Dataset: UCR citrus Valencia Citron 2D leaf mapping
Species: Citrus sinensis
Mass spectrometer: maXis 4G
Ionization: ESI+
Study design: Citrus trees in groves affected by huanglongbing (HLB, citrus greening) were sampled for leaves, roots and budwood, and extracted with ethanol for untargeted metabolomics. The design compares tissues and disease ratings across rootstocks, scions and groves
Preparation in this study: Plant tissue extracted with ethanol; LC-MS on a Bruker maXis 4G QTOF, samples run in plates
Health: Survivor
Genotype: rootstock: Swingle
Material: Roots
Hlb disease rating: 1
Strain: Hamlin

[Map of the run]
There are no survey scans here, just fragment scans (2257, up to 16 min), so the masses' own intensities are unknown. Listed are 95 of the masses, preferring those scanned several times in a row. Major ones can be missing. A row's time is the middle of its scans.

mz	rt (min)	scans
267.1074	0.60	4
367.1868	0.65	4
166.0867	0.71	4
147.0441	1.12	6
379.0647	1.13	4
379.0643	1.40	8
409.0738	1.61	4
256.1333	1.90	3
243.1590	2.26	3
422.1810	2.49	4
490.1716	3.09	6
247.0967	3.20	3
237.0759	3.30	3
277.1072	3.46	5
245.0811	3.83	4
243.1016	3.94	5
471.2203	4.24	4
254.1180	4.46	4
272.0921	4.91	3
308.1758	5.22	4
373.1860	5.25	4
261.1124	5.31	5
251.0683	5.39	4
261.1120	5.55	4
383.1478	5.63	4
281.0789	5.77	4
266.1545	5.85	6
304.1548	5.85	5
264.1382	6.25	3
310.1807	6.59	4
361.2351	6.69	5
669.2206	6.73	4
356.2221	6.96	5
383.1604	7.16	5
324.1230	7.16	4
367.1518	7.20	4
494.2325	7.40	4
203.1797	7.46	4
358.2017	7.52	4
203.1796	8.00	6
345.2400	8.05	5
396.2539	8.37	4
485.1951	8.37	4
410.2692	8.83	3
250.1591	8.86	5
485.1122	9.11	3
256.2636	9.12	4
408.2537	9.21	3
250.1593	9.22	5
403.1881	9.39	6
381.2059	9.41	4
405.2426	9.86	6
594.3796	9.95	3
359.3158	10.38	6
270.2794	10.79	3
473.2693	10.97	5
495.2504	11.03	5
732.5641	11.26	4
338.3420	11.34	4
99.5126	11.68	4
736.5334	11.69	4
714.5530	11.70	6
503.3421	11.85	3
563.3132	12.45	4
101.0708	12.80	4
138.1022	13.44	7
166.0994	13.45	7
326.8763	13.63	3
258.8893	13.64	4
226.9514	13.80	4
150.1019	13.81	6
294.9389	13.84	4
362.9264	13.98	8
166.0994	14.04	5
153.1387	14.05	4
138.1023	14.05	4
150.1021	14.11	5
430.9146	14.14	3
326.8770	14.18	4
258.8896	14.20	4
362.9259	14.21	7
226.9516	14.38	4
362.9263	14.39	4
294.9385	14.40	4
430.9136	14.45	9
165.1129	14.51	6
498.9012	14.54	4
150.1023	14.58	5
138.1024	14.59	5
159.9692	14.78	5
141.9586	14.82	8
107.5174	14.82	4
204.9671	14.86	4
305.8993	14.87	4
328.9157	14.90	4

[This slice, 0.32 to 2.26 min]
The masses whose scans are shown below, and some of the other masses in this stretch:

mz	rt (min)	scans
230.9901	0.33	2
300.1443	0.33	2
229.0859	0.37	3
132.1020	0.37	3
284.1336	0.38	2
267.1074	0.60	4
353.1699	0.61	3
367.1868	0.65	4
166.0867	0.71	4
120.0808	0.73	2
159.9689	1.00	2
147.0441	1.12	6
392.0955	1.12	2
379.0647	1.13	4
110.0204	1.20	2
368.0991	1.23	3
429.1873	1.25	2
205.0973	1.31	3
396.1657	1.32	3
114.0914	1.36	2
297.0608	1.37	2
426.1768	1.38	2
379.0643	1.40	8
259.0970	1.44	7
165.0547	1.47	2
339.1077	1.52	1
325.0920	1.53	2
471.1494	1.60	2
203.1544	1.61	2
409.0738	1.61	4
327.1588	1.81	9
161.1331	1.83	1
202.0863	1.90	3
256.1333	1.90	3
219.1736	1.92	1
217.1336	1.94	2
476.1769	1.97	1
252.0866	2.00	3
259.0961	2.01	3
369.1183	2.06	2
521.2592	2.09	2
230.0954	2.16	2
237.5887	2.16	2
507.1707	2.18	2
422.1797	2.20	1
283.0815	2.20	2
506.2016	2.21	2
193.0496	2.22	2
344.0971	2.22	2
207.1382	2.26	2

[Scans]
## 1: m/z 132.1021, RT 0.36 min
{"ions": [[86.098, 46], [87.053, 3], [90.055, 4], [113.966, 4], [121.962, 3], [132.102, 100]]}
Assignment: C6H14NO2+; most likely C6H13NO2 as [M+H]+. No structure assigned. Confidence 0.99. Class: Carboxylic acids and derivatives.
Candidates for C6H13NO2 [M+H]+, with the chance of each:
Leucine, CC(C)CC(N)C(=O)O (0.50)
2-(propylamino)propanoic acid, CCCNC(C)C(=O)O (0.04)
2-(propan-2-ylamino)propanoic acid, CC(C)NC(C)C(=O)O (0.04)
other (0.42)
Peak formulas, by exact mass:
132.102 = C6H14NO2+ (precursor)
90.055 = C3H8NO2+ loss of C3H6
86.098 = C5H12N+ loss of CH2O2

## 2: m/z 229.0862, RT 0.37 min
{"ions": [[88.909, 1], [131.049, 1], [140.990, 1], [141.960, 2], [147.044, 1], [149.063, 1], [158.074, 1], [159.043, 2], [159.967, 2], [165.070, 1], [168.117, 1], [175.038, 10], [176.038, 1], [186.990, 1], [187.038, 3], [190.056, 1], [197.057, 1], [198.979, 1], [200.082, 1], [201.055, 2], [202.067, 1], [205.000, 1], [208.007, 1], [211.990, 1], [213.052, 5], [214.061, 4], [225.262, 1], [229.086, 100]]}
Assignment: Ion formula C14H13O3+; adduct and structure open. Confidence 0.99.
Peak formulas, by exact mass:
229.086 = C14H13O3+ (precursor)
201.055 = C12H9O3+ loss of C2H4
187.038 = C11H7O3+ loss of C3H6
175.038 = C10H7O3+ loss of C4H6
165.070 = C13H9+ loss of CH2O2 + H2O
147.044 = C9H7O2+ loss of C5H6O
131.049 = C9H7O+ loss of C5H6O2

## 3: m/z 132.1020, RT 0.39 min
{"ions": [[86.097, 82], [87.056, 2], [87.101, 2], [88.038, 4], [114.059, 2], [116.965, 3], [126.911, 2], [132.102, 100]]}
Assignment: C6H14NO2+; most likely C6H13NO2 as [M+H]+. No structure assigned. Confidence 0.99. Class: Carboxylic acids and derivatives.
Candidates for C6H13NO2 [M+H]+, with the chance of each:
Leucine, CC(C)CC(N)C(=O)O (0.49)
Isoleucine, CCC(C)C(N)C(=O)O (0.06)
other (0.45)
Peak formulas, by exact mass:
132.102 = C6H14NO2+ (precursor)
88.038 = C3H6NO2+ loss of C3H8
86.097 = C5H12N+ loss of CH2O2

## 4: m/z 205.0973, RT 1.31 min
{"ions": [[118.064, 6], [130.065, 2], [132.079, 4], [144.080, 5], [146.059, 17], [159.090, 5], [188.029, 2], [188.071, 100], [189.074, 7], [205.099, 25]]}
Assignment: [M+H]+, C11H12N2O2, NC(Cc1c[nH]c2ccccc12)C(=O)O, Tryptophan [level 2] Alternative with the same formula: O=C(O)CNCc1c[nH]c2ccccc12. Compound class: Indoles and derivatives.
Peak formulas, by exact mass:
205.099 = C11H13N2O2+ (precursor)
188.071 = C11H10NO2+ loss of NH3
146.059 = C9H8NO+ loss of C2H5NO
144.080 = C10H10N+ loss of CH3NO2
118.064 = C8H8N+ loss of C3H5NO2

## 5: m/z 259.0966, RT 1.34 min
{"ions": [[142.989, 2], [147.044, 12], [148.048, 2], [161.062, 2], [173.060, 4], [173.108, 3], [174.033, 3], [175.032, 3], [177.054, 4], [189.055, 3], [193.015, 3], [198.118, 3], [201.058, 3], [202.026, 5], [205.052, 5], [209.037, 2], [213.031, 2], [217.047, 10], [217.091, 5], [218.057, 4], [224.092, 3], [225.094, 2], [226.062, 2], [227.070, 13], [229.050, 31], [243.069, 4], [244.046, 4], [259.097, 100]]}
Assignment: Ion formula C15H15O4+; adduct and structure open. Confidence 0.99.
Candidates for C15H14O4 [M+H]+, with the chance of each:
5-Methoxyseselin, COc1cc2c(c3oc(=O)ccc13)C=CC(C)(C)O2 (0.13)
Alloxanthoxyletin, COc1cc2oc(=O)ccc2c2c1C=CC(C)(C)O2 (0.04)
other (0.83)
Peak formulas, by exact mass:
259.097 = C15H15O4+ (precursor)
229.050 = C13H9O4+ loss of C2H6
227.070 = C14H11O3+ loss of CH4O
189.055 = C11H9O3+ loss of C4H6O
177.054 = C10H9O3+ loss of C5H6O
173.060 = C11H9O2+ loss of C4H6O2
147.044 = C9H7O2+

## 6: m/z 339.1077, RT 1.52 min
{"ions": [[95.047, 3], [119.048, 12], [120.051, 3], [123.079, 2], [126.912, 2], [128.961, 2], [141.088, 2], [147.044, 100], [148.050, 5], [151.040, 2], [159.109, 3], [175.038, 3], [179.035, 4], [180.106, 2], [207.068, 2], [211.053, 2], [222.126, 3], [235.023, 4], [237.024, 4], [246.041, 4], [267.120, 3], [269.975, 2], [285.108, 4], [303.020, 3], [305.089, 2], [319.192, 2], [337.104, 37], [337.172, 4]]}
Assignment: C16H19O8+; most likely C16H18O8 as [M+H]+. No structure assigned. Confidence 0.90.
Peak formulas, by exact mass:
147.044 = C9H7O2+
119.048 = C8H7O+

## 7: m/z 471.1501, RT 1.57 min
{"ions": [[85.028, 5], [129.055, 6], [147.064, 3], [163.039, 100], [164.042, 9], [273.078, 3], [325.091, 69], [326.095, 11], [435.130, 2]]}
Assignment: C21H27O12+; most likely C21H26O12 as [M+H]+. No structure assigned. Confidence 0.98.
Candidates for C21H26O12 [M+H]+, with the chance of each:
CC1OC(OCC2OC(Oc3ccc4ccc(=O)oc4c3)C(O)C(O)C2O)C(O)C(O)C1O (0.43)
CC1OC(OC2C(Oc3ccc4ccc(=O)oc4c3)OC(CO)C(O)C2O)C(O)C(O)C1O (0.06)
other (0.51)
Peak formulas, by exact mass:
325.091 = C15H17O8+
163.039 = C9H7O3+
129.055 = C6H9O3+
85.028 = C4H5O2+

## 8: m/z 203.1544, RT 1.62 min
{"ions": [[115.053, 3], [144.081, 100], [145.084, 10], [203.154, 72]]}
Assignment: Ion formula C13H19N2+; adduct and structure open. Confidence 1.00. Class: Indoles and derivatives.
Peak formulas, by exact mass:
203.154 = C13H19N2+ (precursor)
144.081 = C10H10N+ loss of C3H9N

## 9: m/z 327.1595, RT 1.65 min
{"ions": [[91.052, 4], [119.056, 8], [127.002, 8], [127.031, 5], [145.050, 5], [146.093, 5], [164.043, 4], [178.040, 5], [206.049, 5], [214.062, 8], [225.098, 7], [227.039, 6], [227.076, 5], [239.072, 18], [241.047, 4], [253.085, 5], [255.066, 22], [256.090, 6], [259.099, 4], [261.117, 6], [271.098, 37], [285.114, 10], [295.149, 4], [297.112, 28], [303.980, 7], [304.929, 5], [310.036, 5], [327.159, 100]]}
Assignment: Ion formula C20H23O4+; adduct and structure open. Confidence 0.98.
Peak formulas, by exact mass:
327.159 = C20H23O4+ (precursor)
297.112 = C18H17O4+ loss of C2H6
285.114 = C17H17O4+ loss of C3H6
271.098 = C16H15O4+ loss of C4H8
255.066 = C15H11O4+ loss of C5H12
253.085 = C16H13O3+ loss of C4H10O
239.072 = C15H11O3+ loss of C5H12O
145.050 = C6H9O4+
127.002 = C5H3O4+

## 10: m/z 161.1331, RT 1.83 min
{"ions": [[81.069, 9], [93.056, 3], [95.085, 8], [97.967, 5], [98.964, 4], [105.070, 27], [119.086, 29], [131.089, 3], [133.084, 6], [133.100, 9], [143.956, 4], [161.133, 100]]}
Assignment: Ion formula C12H17+; adduct and structure open. Confidence 1.00.
Candidates for C12H18O [M+H-H2O]+, with the chance of each:
1-ethenyl-2-methyl-5-prop-1-en-2-ylcyclohex-2-en-1-ol, C=CC1(O)CC(C(=C)C)CC=C1C (0.07)
CC1(C)C2CC=C(C3(O)CC3)C1C2 (0.07)
3-(6,6-dimethyl-2-bicyclo[3.1.1]hept-2-enyl)prop-2-en-1-ol, CC1(C)C2CC=C(C=CCO)C1C2 (0.04)
4,7-dimethyl-2,3,4,4a,5,6-hexahydronaphthalen-2-ol, CC1=CC2=CC(O)CC(C)C2CC1 (0.03)
other (0.79)
Peak formulas, by exact mass:
161.133 = C12H17+ (precursor)
119.086 = C9H11+ loss of C3H6
105.070 = C8H9+ loss of C4H8
95.085 = C7H11+ loss of C5H6
81.069 = C6H9+ loss of C6H8

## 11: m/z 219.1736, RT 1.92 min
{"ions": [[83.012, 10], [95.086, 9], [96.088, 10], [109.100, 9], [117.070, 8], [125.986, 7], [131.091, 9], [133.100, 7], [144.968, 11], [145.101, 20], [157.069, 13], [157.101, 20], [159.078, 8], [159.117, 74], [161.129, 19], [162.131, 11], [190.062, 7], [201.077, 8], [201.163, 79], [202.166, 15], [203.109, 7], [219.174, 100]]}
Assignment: Ion formula C15H23O+; adduct and structure open. Confidence 0.98.
Candidates for C15H22O [M+H]+, with the chance of each:
Cedrenone, CC1=CC(=O)C23CC1C(C)(C)C2CCC3C (0.17)
C=C(C)C1CCC23CC1C=C(C)CCC2O3 (0.05)
other (0.78)
Peak formulas, by exact mass:
219.174 = C15H23O+ (precursor)
201.163 = C15H21+ loss of H2O
159.117 = C12H15+ loss of C3H8O
157.101 = C12H13+
145.101 = C11H13+ loss of C4H10O
117.070 = C9H9+
109.100 = C8H13+
95.086 = C7H11+

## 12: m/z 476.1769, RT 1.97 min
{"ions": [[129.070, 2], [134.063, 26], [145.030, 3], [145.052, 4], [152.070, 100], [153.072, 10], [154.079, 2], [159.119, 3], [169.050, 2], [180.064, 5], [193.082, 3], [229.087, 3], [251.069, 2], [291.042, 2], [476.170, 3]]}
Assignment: Ion formula C20H30NO12+; adduct and structure open. Confidence 1.00.
Peak formulas, by exact mass:
180.064 = C9H10NO3+
152.070 = C8H10NO2+

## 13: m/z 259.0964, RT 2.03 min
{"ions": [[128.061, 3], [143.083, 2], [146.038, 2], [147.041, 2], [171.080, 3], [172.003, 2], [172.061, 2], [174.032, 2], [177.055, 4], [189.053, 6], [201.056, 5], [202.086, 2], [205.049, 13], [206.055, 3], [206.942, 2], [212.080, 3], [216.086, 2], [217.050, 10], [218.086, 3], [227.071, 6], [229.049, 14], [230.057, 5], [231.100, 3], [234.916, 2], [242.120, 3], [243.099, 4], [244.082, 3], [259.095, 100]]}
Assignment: Ion formula C15H15O4+; adduct and structure open. Confidence 0.99.
Peak formulas, by exact mass:
259.095 = C15H15O4+ (precursor)
229.049 = C13H9O4+ loss of C2H6
227.071 = C14H11O3+ loss of CH4O
217.050 = C12H9O4+ loss of C3H6
205.049 = C11H9O4+ loss of C4H6
201.056 = C12H9O3+ loss of C3H6O
189.053 = C11H9O3+ loss of C4H6O
177.055 = C10H9O3+ loss of C5H6O
171.080 = C12H11O+ loss of C3H4O3

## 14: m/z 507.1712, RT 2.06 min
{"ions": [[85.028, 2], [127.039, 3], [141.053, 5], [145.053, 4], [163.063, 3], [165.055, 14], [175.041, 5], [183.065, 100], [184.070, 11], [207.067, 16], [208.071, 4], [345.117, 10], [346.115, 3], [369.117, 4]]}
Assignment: C21H31O14+; most likely C21H30O14 as [M+H]+. No structure assigned. Confidence 0.98. Class: Organooxygen compounds.
Peak formulas, by exact mass:
345.117 = C15H21O9+
207.067 = C11H11O4+
183.065 = C9H11O4+
175.041 = C10H7O3+
165.055 = C9H9O3+

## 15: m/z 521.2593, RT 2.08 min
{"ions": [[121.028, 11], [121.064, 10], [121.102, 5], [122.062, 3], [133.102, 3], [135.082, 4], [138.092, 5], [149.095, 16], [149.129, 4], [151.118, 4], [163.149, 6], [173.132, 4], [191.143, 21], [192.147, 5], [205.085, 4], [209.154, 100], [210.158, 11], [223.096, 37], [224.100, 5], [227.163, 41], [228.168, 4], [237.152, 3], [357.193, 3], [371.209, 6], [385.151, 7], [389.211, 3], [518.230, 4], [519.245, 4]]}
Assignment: C24H41O12+; most likely C24H40O12 as [M+H]+. No structure assigned. Confidence 0.95. Class: Fatty Acyls.
Peak formulas, by exact mass:
371.209 = C19H31O7+
227.163 = C13H23O3+
223.096 = C12H15O4+
209.154 = C13H21O2+
191.143 = C13H19O+
163.149 = C12H19+
149.095 = C10H13O+
121.102 = C9H13+
121.064 = C8H9O+
121.028 = C7H5O2+

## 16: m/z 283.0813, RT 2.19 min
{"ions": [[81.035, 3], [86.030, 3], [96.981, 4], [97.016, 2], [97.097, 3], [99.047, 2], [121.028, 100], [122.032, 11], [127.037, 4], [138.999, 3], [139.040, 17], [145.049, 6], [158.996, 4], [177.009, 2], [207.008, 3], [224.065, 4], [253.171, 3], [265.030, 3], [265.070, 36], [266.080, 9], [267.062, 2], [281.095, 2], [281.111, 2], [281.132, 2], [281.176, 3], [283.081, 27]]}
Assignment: Ion formula C13H15O7+; adduct and structure open. Confidence 1.00.
Peak formulas, by exact mass:
283.081 = C13H15O7+ (precursor)
265.070 = C13H13O6+ loss of H2O
145.049 = C6H9O4+
139.040 = C7H7O3+
121.028 = C7H5O2+

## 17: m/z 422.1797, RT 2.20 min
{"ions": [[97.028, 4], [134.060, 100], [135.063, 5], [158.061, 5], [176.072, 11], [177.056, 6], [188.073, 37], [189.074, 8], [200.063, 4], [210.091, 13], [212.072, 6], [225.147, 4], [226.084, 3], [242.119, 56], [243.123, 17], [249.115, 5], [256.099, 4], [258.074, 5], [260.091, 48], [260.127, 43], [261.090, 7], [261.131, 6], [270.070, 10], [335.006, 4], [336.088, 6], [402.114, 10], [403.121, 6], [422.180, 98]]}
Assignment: C21H28NO8+; most likely C21H27NO8 as [M+H]+. No structure assigned. Confidence 0.93. Class: Quinolines and derivatives.
Peak formulas, by exact mass:
422.180 = C21H28NO8+ (precursor)
261.090 = C18H13O2+
260.127 = C15H18NO3+
260.091 = C14H14NO4+
242.119 = C15H16NO2+
212.072 = C13H10NO2+
210.091 = C14H12NO+
177.056 = C10H9O3+
176.072 = C10H10NO2+
158.061 = C10H8NO+
134.060 = C8H8NO+
97.028 = C5H5O2+

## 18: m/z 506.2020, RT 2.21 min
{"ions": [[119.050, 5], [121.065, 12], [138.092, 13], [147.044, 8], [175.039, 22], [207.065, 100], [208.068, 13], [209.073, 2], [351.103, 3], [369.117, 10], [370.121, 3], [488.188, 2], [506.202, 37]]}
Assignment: C25H32NO10+; most likely C25H31NO10 as [M+H]+. No structure assigned. Confidence 0.98.
Candidates for C25H31NO10 [M+H]+, with the chance of each:
COc1cc(C=CC(=O)OCC2OC(Oc3ccc(CCN)cc3)C(O)C(O)C2O)cc(OC)c1O (in silico) (0.19)
other (0.81)
Peak formulas, by exact mass:
506.202 = C25H32NO10+ (precursor)
369.117 = C17H21O9+
207.065 = C11H11O4+
175.039 = C10H7O3+
147.044 = C9H7O2+
138.092 = C8H12NO+
121.065 = C8H9O+
119.050 = C8H7O+

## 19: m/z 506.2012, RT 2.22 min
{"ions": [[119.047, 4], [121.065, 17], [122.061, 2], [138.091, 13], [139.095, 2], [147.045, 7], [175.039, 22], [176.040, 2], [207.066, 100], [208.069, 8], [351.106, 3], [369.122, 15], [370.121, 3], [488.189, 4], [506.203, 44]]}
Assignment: C25H32NO10+; most likely C25H31NO10 as [M+H]+. No structure assigned. Confidence 0.98.
Candidates for C25H31NO10 [M+H]+, with the chance of each:
COc1cc(C=CC(=O)OCC2OC(Oc3ccc(CCN)cc3)C(O)C(O)C2O)cc(OC)c1O (in silico) (0.19)
other (0.81)
Peak formulas, by exact mass:
506.203 = C25H32NO10+ (precursor)
207.066 = C11H11O4+
175.039 = C10H7O3+
147.045 = C9H7O2+
138.091 = C8H12NO+
121.065 = C8H9O+

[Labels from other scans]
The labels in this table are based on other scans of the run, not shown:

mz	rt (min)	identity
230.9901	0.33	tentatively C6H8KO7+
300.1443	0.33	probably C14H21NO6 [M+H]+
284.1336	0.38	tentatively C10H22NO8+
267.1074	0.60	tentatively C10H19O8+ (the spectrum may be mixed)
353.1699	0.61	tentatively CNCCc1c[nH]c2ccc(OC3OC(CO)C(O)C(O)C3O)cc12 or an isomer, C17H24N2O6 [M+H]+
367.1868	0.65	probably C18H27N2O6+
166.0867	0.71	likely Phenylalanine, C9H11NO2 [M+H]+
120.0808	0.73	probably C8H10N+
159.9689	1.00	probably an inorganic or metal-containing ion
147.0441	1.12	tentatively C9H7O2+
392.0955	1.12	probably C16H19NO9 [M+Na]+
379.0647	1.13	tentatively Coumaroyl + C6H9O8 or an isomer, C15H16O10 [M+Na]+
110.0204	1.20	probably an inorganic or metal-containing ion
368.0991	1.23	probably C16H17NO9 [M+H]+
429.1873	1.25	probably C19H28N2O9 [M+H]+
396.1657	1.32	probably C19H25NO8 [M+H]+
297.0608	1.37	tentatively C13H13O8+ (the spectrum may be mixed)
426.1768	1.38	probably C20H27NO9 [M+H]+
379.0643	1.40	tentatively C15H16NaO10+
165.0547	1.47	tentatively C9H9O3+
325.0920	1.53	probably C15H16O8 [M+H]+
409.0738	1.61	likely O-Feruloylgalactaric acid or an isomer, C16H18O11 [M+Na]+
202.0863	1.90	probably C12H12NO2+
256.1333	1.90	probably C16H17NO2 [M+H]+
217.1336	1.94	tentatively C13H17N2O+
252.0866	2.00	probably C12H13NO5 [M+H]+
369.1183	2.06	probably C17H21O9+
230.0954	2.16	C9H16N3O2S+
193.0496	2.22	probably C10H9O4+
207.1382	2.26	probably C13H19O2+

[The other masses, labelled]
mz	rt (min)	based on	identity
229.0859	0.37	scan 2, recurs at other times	C14H13O3+ (perhaps background, or a peak's tail)
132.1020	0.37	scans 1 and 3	probably C6H13NO2 [M+H]+
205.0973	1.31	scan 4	putatively Tryptophan or an isomer, C11H12N2O2 [M+H]+
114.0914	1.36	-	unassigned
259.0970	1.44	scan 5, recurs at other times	C15H15O4+ (perhaps background, or a peak's tail)
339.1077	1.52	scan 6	probably C16H18O8 [M+H]+
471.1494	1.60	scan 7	probably C21H26O12 [M+H]+
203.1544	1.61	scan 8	C13H19N2+
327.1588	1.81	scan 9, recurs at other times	C20H23O4+ (perhaps background, or a peak's tail)
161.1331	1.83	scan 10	C12H17+
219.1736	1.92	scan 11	C15H23O+
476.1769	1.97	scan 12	C20H30NO12+
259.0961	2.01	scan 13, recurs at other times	C15H15O4+ (perhaps background, or a peak's tail)
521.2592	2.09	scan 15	probably C24H40O12 [M+H]+
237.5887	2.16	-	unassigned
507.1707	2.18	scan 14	probably C21H30O14 [M+H]+
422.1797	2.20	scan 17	probably C21H27NO8 [M+H]+
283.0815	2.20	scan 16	C13H15O7+
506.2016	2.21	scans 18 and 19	probably C25H31NO10 [M+H]+
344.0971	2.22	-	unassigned